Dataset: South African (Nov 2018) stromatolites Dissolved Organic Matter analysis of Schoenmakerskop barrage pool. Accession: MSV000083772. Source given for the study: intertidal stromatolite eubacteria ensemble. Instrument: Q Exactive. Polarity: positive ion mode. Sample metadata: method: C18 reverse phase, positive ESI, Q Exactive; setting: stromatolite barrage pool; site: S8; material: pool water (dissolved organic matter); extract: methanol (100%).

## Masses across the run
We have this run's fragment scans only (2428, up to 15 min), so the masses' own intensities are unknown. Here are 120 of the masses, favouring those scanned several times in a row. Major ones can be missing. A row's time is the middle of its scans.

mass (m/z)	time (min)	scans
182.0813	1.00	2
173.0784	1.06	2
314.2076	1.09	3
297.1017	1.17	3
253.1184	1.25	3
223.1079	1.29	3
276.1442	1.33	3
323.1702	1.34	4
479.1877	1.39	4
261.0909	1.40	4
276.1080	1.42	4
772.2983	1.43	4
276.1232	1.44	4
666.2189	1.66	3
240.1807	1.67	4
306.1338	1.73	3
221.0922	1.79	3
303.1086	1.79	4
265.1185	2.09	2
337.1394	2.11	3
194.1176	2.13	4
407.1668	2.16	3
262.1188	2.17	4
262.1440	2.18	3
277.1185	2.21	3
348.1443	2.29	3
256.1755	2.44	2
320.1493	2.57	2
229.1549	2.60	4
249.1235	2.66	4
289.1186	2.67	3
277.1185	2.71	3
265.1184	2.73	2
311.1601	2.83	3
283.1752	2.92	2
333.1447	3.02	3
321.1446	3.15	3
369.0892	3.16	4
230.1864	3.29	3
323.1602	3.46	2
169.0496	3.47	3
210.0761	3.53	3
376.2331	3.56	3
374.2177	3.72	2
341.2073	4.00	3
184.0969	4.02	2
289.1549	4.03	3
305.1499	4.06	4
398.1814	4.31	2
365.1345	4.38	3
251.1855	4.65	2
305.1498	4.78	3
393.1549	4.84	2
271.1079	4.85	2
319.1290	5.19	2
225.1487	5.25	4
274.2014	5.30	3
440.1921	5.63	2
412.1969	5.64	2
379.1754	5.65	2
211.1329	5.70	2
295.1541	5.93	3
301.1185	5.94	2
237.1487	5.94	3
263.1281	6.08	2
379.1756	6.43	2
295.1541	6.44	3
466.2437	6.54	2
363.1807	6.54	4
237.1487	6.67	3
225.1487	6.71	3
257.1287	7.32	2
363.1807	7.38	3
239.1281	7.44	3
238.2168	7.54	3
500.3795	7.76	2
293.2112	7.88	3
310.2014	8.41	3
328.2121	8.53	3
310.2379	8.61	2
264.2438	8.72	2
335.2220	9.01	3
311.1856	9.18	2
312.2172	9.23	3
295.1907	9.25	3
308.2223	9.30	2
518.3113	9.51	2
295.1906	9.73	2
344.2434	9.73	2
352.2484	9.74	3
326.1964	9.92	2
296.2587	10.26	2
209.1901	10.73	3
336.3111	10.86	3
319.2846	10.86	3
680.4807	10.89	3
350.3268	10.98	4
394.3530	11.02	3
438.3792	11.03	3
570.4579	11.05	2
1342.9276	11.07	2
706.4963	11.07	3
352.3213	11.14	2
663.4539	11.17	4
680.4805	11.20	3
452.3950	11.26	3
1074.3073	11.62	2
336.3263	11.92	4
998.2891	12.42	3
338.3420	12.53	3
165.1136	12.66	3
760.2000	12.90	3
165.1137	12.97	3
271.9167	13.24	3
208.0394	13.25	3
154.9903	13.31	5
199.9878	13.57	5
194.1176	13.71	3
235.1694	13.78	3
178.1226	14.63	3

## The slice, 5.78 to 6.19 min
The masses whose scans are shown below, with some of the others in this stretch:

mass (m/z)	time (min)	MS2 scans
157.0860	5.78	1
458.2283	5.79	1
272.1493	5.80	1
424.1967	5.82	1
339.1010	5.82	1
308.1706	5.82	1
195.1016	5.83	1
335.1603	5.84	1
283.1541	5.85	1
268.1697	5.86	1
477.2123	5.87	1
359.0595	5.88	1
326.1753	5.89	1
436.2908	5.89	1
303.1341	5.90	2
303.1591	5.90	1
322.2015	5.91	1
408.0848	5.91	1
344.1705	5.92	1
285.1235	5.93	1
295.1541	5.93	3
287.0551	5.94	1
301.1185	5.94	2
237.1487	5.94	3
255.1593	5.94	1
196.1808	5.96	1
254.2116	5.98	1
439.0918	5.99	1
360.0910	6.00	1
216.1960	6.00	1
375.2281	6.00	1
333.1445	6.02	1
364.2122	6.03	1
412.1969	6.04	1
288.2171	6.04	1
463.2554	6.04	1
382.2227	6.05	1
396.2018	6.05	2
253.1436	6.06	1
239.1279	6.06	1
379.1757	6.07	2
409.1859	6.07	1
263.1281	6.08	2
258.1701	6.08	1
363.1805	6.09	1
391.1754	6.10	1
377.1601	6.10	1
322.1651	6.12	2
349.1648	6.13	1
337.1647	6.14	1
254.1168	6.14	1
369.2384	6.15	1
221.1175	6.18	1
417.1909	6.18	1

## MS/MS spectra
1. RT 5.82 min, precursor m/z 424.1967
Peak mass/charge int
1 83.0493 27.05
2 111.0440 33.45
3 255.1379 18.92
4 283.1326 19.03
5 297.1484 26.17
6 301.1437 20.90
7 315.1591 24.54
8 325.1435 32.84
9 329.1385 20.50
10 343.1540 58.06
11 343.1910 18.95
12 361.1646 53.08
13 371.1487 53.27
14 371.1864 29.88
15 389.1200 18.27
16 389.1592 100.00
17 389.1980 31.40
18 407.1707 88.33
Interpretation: C21H30NO8+; most likely C21H26O8 as [M+NH4]+. No structure assigned. Estimated probability 0.89.
Peak formulas, by exact mass: 407.1707 C21H27O8+ | 389.1592 C21H25O7+ | 371.1487 C21H23O6+ | 361.1646 C20H25O6+ | 343.1540 C20H23O5+ | 329.1385 C19H21O5+ | 325.1435 C20H21O4+ | 315.1591 C19H23O4+ | 301.1437 C18H21O4+ | 297.1484 C19H21O3+ | 283.1326 C18H19O3+ | 255.1379 C17H19O2+ | 111.0440 C6H7O2+ | 83.0493 C5H7O+

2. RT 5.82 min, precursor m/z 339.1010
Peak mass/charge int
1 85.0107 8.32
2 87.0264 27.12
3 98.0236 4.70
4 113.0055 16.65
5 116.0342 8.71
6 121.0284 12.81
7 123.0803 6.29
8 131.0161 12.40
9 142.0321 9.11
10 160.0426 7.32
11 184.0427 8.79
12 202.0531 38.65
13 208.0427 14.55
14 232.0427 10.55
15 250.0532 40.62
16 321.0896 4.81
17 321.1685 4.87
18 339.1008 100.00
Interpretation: Precursor loses H2O to 321.0896. Ranked ion formulas (unconfirmed): C15H19N2O5S+, score 0.81. The first would be C15H18N2O5S as [M+H]+. If C15H19N2O5S+: fragments: 321.0896 C15H17N2O4S+, 250.0532 C12H12NO3S+, 232.0427 C12H10NO2S+, 208.0427 C10H10NO2S+, 202.0531 C8H12NO3S+, 184.0427 C8H10NO2S+, 160.0426 C6H10NO2S+, 142.0321 C6H8NOS+, 131.0161 C5H7O2S+, 123.0803 C8H11O+, 121.0284 C7H5O2+, 116.0342 C4H6NO3+, 113.0055 C5H5OS+, 98.0236 C4H4NO2+, 87.0264 C4H7S+, 85.0107 C4H5S+. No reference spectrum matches.

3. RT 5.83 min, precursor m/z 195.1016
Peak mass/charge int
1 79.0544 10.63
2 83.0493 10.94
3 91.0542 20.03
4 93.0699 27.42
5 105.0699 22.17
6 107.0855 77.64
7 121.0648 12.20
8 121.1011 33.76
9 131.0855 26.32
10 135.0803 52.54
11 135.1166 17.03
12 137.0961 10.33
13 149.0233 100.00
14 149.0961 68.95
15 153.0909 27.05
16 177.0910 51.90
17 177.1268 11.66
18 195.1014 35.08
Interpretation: Ion formula C11H15O3+; adduct and structure open. Estimated probability 1.00.
Peak formulas, by exact mass: 195.1014 C11H15O3+ (precursor) | 177.0910 C11H13O2+ | 153.0909 C9H13O2+ | 149.0961 C10H13O+ | 137.0961 C9H13O+ | 135.0803 C9H11O+ | 131.0855 C10H11+ | 121.0648 C8H9O+ | 107.0855 C8H11+ | 105.0699 C8H9+ | 93.0699 C7H9+ | 91.0542 C7H7+ | 83.0493 C5H7O+ | 79.0544 C6H7+

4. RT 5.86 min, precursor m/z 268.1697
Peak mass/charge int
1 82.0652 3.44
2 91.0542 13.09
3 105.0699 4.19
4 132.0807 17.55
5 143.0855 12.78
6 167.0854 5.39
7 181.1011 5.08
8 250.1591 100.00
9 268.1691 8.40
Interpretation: Neutral formula C18H21NO ([M+H]+); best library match Azacyclonol, SMILES OC(c1ccccc1)(c1ccccc1)C1CCNCC1. Compound class: Benzene and substituted derivatives.
Peak formulas, by exact mass: 268.1691 C18H22NO+ (precursor) | 250.1591 C18H20N+ | 181.1011 C14H13+ | 167.0854 C13H11+ | 143.0855 C11H11+ | 132.0807 C9H10N+ | 105.0699 C8H9+ | 91.0542 C7H7+

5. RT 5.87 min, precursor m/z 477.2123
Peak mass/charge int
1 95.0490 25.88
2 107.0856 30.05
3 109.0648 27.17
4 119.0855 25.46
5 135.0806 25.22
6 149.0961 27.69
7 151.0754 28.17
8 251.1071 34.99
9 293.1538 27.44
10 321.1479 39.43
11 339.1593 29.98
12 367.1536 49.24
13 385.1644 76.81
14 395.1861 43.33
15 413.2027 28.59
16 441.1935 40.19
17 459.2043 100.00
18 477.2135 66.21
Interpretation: Ion formula C25H33O9+; adduct and structure open. Estimated probability 0.92.
Peak formulas, by exact mass: 477.2135 C25H33O9+ (precursor) | 395.1861 C24H27O5+ | 385.1644 C22H25O6+ | 367.1536 C22H23O5+ | 339.1593 C21H23O4+ | 293.1538 C20H21O2+ | 251.1071 C17H15O2+ | 151.0754 C9H11O2+ | 149.0961 C10H13O+ | 135.0806 C9H11O+ | 119.0855 C9H11+ | 109.0648 C7H9O+ | 107.0856 C8H11+ | 95.0490 C6H7O+

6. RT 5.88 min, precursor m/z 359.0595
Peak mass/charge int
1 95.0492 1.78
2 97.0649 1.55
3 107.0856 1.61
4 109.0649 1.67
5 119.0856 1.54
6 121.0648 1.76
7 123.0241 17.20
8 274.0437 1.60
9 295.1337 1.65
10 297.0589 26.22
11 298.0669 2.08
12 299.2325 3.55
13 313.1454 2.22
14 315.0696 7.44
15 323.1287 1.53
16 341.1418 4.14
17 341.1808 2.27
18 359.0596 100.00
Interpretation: C18H13ClFN2O3+; most likely C18H12ClFN2O3 as [M+H]+. No structure assigned. Estimated probability 0.74.
Chance of each structure for C18H12ClFN2O3 [M+H]+: Cc1ncc(C(=O)O)n1-c1ccc(Cl)cc1C(=O)c1ccccc1F 0.10 | none of these 0.90
Peak formulas, by exact mass: 359.0596 C18H13ClFN2O3+ (precursor) | 315.0696 C17H13ClFN2O+ | 297.0589 C17H11ClFN2+ | 274.0437 C15H10ClFNO+ | 123.0241 C7H4FO+ | 121.0648 C8H9O+ | 109.0649 C7H9O+ | 97.0649 C6H9O+ | 95.0492 C6H7O+

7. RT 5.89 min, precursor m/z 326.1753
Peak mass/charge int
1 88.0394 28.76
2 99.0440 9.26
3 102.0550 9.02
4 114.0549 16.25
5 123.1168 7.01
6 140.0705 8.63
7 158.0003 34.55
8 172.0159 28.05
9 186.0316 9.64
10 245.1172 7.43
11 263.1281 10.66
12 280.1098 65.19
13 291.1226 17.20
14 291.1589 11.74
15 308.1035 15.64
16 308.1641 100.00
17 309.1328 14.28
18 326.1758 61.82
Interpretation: C20H24NO3+; most likely C20H23NO3 as [M+H]+. No structure assigned. Estimated probability 0.96.
Chance of each structure for C20H23NO3 [M+H]+: O=C(O)CN1CCC(C(O)(c2ccccc2)c2ccccc2)CC1 (in silico) 0.17 | none of these 0.83
Peak formulas, by exact mass: 326.1758 C20H24NO3+ (precursor) | 308.1641 C20H22NO2+ | 280.1098 C18H16O3+• | 245.1172 C15H17O3+ | 140.0705 C7H10NO2+ | 123.1168 C9H15+ | 114.0549 C5H8NO2+ | 102.0550 C4H8NO2+ | 99.0440 C5H7O2+ | 88.0394 C3H6NO2+

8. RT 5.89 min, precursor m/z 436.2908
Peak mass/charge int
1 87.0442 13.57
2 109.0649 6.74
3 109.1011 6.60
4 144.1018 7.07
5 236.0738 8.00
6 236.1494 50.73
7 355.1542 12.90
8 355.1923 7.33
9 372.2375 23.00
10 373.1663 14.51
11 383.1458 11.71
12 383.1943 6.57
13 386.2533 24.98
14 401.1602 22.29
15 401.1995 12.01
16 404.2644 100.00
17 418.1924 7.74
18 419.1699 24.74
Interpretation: Precursor loses CH4O to 404.2644. Small ions: 144.1018 C7H14NO2+, 109.1011 C8H13+, 109.0649 C7H9O+, 87.0442 C4H7O2+. Ranked ion formulas (unconfirmed): C21H42NO8+, score 0.40. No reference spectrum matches.

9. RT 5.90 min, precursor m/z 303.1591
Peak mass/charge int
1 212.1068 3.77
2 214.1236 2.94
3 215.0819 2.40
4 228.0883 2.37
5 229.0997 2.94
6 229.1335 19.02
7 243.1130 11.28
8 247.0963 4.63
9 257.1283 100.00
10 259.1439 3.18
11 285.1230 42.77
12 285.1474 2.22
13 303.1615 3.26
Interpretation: Likely metal adduct ion. Estimated probability 0.69.

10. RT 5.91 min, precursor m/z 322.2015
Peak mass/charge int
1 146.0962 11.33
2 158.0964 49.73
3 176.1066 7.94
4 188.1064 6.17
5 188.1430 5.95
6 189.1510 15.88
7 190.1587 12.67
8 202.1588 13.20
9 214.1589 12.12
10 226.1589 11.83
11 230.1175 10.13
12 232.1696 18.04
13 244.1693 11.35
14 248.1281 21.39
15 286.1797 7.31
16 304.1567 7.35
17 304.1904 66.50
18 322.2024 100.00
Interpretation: Ion formula C18H28NO4+; adduct and structure open. Estimated probability 0.98.
Peak formulas, by exact mass: 322.2024 C18H28NO4+ (precursor) | 304.1904 C18H26NO3+ | 286.1797 C18H24NO2+ | 248.1281 C14H18NO3+ | 244.1693 C16H22NO+ | 232.1696 C15H22NO+ | 226.1589 C16H20N+ | 214.1589 C15H20N+ | 202.1588 C14H20N+ | 190.1587 C13H20N+ | 189.1510 C13H19N+• | 188.1430 C13H18N+ | 188.1064 C12H14NO+ | 176.1066 C11H14NO+ | 158.0964 C11H12N+ | 146.0962 C10H12N+

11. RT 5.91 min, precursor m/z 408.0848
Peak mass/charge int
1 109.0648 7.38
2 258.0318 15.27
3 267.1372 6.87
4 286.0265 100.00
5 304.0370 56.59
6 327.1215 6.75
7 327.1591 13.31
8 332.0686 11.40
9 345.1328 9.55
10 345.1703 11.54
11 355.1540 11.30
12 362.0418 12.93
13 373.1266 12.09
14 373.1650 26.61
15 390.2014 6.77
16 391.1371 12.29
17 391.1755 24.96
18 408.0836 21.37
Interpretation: [M+H]+ of C19H18ClNO7; a weak lead is CCOC(=O)c1c(COCC(=O)O)nc(C)c(C(=O)O)c1-c1ccccc1Cl or something close to it. Estimated probability 0.52. Class: Benzene and substituted derivatives.
Chance of each structure for C19H18ClNO7 [M+H]+: CCOC(=O)c1c(COCC(=O)O)nc(C)c(C(=O)O)c1-c1ccccc1Cl 0.41 | none of these 0.59
Peak formulas, by exact mass: 408.0836 C19H19ClNO7+ (precursor) | 362.0418 C17H13ClNO6+ | 332.0686 C17H15ClNO4+ | 304.0370 C15H11ClNO4+ | 286.0265 C15H9ClNO3+ | 267.1372 C18H19O2+ | 258.0318 C14H9ClNO2+ | 109.0648 C7H9O+

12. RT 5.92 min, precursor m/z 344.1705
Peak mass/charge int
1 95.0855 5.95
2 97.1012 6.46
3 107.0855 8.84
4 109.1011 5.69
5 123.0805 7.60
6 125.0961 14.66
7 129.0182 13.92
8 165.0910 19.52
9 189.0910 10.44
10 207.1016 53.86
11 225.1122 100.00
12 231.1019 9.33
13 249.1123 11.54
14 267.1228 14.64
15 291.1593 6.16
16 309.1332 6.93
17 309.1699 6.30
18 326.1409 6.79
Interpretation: C16H26NO7+; most likely C16H22O7 as [M+NH4]+. No structure assigned. Estimated probability 0.98.
Peak formulas, by exact mass: 309.1332 C16H21O6+ | 267.1228 C14H19O5+ | 249.1123 C14H17O4+ | 231.1019 C14H15O3+ | 225.1122 C12H17O4+ | 207.1016 C12H15O3+ | 189.0910 C12H13O2+ | 165.0910 C10H13O2+ | 129.0182 C5H5O4+ | 125.0961 C8H13O+ | 123.0805 C8H11O+ | 109.1011 C8H13+ | 107.0855 C8H11+ | 97.1012 C7H13+ | 95.0855 C7H11+

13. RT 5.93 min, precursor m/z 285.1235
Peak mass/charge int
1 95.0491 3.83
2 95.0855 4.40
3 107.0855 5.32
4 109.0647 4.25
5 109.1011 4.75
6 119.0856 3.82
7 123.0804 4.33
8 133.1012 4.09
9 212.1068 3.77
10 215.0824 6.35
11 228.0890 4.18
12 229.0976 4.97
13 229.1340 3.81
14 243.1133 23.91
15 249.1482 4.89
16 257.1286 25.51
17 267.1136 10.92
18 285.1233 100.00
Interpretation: Ion formula C16H17N2O3+; adduct and structure open. Estimated probability 0.99.
Peak formulas, by exact mass: 285.1233 C16H17N2O3+ (precursor) | 267.1136 C16H15N2O2+ | 257.1286 C15H17N2O2+ | 243.1133 C14H15N2O2+ | 229.1340 C14H17N2O+ | 229.0976 C13H13N2O2+ | 228.0890 C13H12N2O2+• | 215.0824 C12H11N2O2+ | 212.1068 C14H14NO+ | 123.0804 C8H11O+ | 119.0856 C9H11+ | 109.1011 C8H13+ | 109.0647 C7H9O+ | 107.0855 C8H11+ | 95.0855 C7H11+ | 95.0491 C6H7O+

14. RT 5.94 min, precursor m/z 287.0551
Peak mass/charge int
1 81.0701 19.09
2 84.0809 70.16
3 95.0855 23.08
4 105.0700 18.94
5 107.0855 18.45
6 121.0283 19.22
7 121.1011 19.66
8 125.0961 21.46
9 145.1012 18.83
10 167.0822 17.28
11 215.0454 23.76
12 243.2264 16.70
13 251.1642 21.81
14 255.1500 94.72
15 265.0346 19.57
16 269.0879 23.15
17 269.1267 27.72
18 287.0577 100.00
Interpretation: Small ions: 84.0809 C5H10N+, 81.0701 C6H9+. Formula: undetermined. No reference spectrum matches.

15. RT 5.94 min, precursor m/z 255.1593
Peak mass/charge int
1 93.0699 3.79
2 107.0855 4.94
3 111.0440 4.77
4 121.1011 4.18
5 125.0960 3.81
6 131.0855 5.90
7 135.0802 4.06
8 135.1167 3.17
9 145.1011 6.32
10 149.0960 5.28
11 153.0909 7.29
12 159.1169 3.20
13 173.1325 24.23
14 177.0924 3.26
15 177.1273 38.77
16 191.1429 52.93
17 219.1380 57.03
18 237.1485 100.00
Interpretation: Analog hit: 3-Butylidene-6,7-dihydroxy-4,5,6,7-tetrahydro-2-benzofuran-1(3H)-one | CCC=Cc1oc(O)c2c1CCC(O)C2O | [M+H]+ | delta +30.0470 | +C2H6. Formula C14H22O4, [M+H]+. The link is tentative.
Peak formulas, by exact mass: 237.1485 C14H21O3+ | 219.1380 C14H19O2+ | 191.1429 C13H19O+ | 177.1273 C12H17O+ | 173.1325 C13H17+ | 159.1169 C12H15+ | 153.0909 C9H13O2+ | 149.0960 C10H13O+ | 145.1011 C11H13+ | 135.1167 C10H15+ | 131.0855 C10H11+ | 125.0960 C8H13O+ | 107.0855 C8H11+ | 93.0699 C7H9+

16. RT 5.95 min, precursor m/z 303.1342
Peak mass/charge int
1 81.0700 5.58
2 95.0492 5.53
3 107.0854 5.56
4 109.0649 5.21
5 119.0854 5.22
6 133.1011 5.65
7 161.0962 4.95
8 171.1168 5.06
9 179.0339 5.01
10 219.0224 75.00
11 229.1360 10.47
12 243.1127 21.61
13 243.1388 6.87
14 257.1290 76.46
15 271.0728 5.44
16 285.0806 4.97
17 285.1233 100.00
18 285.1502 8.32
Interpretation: C16H19N2O4+; most likely C16H18N2O4 as [M+H]+. No structure assigned. Estimated probability 0.88.
Chance of each structure for C16H18N2O4 [M+H]+: C=CC1=C(C)C(=O)NC1=CC1=C(C)C(CCC(=O)O)C(=O)N1 0.14 | C=CC1=C(C)C(=CC2=C(C)C(CCC(=O)O)C(=O)N2)NC1=O 0.08 | none of these 0.78
Peak formulas, by exact mass: 285.1233 C16H17N2O3+ | 257.1290 C15H17N2O2+ | 243.1127 C14H15N2O2+ | 179.0339 C9H7O4+ | 171.1168 C13H15+ | 161.0962 C11H13O+ | 119.0854 C9H11+ | 109.0649 C7H9O+ | 107.0854 C8H11+ | 95.0492 C6H7O+ | 81.0700 C6H9+

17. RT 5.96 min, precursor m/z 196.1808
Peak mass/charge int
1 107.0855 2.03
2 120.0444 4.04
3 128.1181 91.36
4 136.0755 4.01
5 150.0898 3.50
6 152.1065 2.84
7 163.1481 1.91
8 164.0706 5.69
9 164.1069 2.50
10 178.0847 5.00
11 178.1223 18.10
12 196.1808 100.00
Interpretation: Precursor loses C5H8 to 128.1181. Small ions: 128.1181 C6H14N3+. Formula: undetermined. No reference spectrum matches.

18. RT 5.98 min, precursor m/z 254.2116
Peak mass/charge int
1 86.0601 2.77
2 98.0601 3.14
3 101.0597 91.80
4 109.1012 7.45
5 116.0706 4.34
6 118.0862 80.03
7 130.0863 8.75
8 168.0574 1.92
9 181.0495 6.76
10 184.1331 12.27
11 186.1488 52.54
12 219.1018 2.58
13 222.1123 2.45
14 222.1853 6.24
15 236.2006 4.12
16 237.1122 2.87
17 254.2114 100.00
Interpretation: Ion formula C15H28NO2+; adduct and structure open. Estimated probability 0.98.
Peak formulas, by exact mass: 254.2114 C15H28NO2+ (precursor) | 236.2006 C15H26NO+ | 222.1853 C14H24NO+ | 186.1488 C10H20NO2+ | 184.1331 C10H18NO2+ | 130.0863 C6H12NO2+ | 118.0862 C5H12NO2+ | 116.0706 C5H10NO2+ | 109.1012 C8H13+ | 101.0597 C5H9O2+

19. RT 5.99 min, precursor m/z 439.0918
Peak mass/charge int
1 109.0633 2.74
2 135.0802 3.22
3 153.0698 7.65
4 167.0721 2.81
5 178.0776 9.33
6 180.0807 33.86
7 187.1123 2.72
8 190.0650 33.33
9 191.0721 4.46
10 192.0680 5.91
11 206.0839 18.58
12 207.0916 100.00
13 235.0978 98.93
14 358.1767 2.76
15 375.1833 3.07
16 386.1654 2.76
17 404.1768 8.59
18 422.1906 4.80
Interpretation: Ranked ion formulas (unconfirmed): C17H19N4O8S+, score 0.42. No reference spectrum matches.

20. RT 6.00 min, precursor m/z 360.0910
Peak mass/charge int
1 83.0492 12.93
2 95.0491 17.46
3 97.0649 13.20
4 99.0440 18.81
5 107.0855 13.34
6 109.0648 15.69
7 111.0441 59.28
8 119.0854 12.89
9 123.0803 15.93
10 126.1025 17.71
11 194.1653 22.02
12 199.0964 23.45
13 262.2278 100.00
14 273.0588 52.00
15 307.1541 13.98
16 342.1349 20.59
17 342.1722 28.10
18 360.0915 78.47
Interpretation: C18H16ClFN3O2+; most likely C18H15ClFN3O2 as [M+H]+. No structure assigned. This scan alone may not settle the call. Estimated probability 0.89.
Peak formulas, by exact mass: 360.0915 C18H16ClFN3O2+ (precursor) | 273.0588 C15H11ClFN2+ | 126.1025 C6H12N3+ | 123.0803 C8H11O+ | 119.0854 C9H11+ | 111.0441 C6H7O2+ | 109.0648 C7H9O+ | 107.0855 C8H11+ | 99.0440 C5H7O2+ | 97.0649 C6H9O+ | 95.0491 C6H7O+ | 83.0492 C5H7O+

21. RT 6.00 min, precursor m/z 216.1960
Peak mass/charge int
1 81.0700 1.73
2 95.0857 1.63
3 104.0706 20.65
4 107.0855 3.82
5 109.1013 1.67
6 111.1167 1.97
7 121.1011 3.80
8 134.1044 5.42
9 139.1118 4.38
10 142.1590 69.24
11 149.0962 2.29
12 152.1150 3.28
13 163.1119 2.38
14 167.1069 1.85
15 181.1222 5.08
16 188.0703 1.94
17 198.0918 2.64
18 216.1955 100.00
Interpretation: C12H26NO2+; most likely C12H25NO2 as [M+H]+. No structure assigned. Estimated probability 0.98. Class: Carboxylic acids and derivatives.
Peak formulas, by exact mass: 216.1955 C12H26NO2+ (precursor) | 142.1590 C9H20N+ | 139.1118 C9H15O+ | 107.0855 C8H11+ | 104.0706 C4H10NO2+

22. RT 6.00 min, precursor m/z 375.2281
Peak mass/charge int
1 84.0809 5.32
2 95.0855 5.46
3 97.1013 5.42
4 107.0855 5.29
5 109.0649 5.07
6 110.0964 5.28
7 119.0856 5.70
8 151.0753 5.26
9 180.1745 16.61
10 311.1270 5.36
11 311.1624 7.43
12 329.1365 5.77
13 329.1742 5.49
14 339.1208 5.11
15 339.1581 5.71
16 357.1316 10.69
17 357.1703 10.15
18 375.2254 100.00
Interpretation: Small ions: 151.0753 C9H11O2+, 119.0856 C9H11+, 110.0964 C7H12N+, 109.0649 C7H9O+, 107.0855 C8H11+, 97.1013 C7H13+, 95.0855 C7H11+, 84.0809 C5H10N+. Formula: undetermined. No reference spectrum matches.

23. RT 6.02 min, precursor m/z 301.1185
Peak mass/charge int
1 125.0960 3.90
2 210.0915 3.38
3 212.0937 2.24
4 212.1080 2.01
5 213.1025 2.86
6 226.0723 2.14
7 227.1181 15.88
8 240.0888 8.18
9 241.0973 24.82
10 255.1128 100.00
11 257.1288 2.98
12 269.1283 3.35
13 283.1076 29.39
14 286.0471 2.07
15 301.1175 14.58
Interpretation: Ion formula C16H17N2O4+; adduct and structure open. Estimated probability 1.00.
Peak formulas, by exact mass: 301.1175 C16H17N2O4+ (precursor) | 283.1076 C16H15N2O3+ | 255.1128 C15H15N2O2+ | 241.0973 C14H13N2O2+ | 227.1181 C14H15N2O+

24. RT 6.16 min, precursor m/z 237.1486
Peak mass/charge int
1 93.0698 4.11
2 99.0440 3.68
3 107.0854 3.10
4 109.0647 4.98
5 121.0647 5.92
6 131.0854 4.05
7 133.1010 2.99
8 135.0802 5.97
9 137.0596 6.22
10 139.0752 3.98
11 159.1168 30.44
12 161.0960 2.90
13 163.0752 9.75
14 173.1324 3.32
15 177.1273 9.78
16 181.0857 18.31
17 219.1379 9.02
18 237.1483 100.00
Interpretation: This mass peaks at the same time as that of scan 15, and together they fit one molecule, C14H22O4, as [M+H]+ there and [M+H-H2O]+ here. So this ion is probably C14H21O3+.
Peak formulas, by exact mass: 237.1483 C14H21O3+ (precursor) | 219.1379 C14H19O2+ | 181.0857 C10H13O3+ | 177.1273 C12H17O+ | 173.1324 C13H17+ | 163.0752 C10H11O2+ | 161.0960 C11H13O+ | 159.1168 C12H15+ | 139.0752 C8H11O2+ | 137.0596 C8H9O2+ | 135.0802 C9H11O+ | 131.0854 C10H11+ | 121.0647 C8H9O+ | 109.0647 C7H9O+ | 107.0854 C8H11+ | 99.0440 C5H7O2+ | 93.0698 C7H9+

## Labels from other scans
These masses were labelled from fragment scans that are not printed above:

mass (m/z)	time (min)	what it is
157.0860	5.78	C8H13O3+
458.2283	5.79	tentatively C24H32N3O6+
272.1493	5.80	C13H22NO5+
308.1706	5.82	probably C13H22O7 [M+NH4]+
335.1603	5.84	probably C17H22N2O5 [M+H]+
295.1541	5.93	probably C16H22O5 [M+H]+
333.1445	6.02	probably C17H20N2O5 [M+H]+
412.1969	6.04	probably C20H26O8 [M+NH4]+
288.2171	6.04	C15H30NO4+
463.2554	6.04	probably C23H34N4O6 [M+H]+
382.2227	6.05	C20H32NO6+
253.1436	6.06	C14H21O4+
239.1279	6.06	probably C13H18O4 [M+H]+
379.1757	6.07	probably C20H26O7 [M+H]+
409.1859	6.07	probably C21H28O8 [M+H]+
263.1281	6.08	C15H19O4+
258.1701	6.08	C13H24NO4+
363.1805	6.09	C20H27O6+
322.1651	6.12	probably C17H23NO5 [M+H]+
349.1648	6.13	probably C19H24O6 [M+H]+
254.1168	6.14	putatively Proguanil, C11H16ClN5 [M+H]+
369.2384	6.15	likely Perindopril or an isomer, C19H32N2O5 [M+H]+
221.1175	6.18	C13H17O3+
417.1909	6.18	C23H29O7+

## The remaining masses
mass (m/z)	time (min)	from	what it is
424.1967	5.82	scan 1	probably C21H26O8 [M+NH4]+
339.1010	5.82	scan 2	unlabelled
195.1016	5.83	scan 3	C11H15O3+
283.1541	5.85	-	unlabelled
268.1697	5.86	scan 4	putatively Azacyclonol, C18H21NO [M+H]+
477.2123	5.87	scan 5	C25H33O9+
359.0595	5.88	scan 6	probably C18H12ClFN2O3 [M+H]+
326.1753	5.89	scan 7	probably C20H23NO3 [M+H]+
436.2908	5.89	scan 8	unlabelled
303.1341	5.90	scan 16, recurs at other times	probably C16H18N2O4 [M+H]+ (perhaps background, or a peak's tail)
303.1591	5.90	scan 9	probably a metal adduct ion
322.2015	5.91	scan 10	C18H28NO4+
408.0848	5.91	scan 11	tentatively CCOC(=O)c1c(COCC(=O)O)nc(C)c(C(=O)O)c1-c1ccccc1Cl or an isomer, C19H18ClNO7 [M+H]+
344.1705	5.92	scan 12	probably C16H22O7 [M+NH4]+
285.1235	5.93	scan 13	C16H17N2O3+
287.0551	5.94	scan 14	unlabelled
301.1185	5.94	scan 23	C16H17N2O4+
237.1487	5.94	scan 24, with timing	probably [M+H-H2O]+ of the molecule that gives 255.1593 (C14H22O4)
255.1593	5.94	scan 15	probably C14H22O4 [M+H]+
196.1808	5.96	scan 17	unlabelled
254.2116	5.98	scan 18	C15H28NO2+
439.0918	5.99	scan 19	unlabelled
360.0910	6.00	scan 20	probably C18H15ClFN3O2 [M+H]+
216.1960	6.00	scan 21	probably C12H25NO2 [M+H]+
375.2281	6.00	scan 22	unlabelled
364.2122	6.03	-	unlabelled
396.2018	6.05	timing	probably [M+NH4]+ of the molecule that gives 379.1757 (C20H26O7)
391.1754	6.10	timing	probably [M+H-H2O]+ of the molecule that gives 409.1859 (C21H28O8)
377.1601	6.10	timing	probably [M+H-H2O]+ of the molecule that gives 412.1969 (C20H26O8)
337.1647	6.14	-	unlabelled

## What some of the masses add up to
- At 5.94 min, 2 masses probably come from one molecule, C14H22O4: 255.1593 [M+H]+ and 237.1487 [M+H-H2O]+.
- At 6.04 min, 2 masses probably come from one molecule, C20H26O8: 412.1969 [M+NH4]+ and 377.1601 [M+H-H2O]+.
- At 6.07 min, 2 masses probably come from one molecule, C20H26O7: 379.1757 [M+H]+ and 396.2018 [M+NH4]+.
- At 6.07 min, 2 masses probably come from one molecule, C21H28O8: 409.1859 [M+H]+ and 391.1754 [M+H-H2O]+.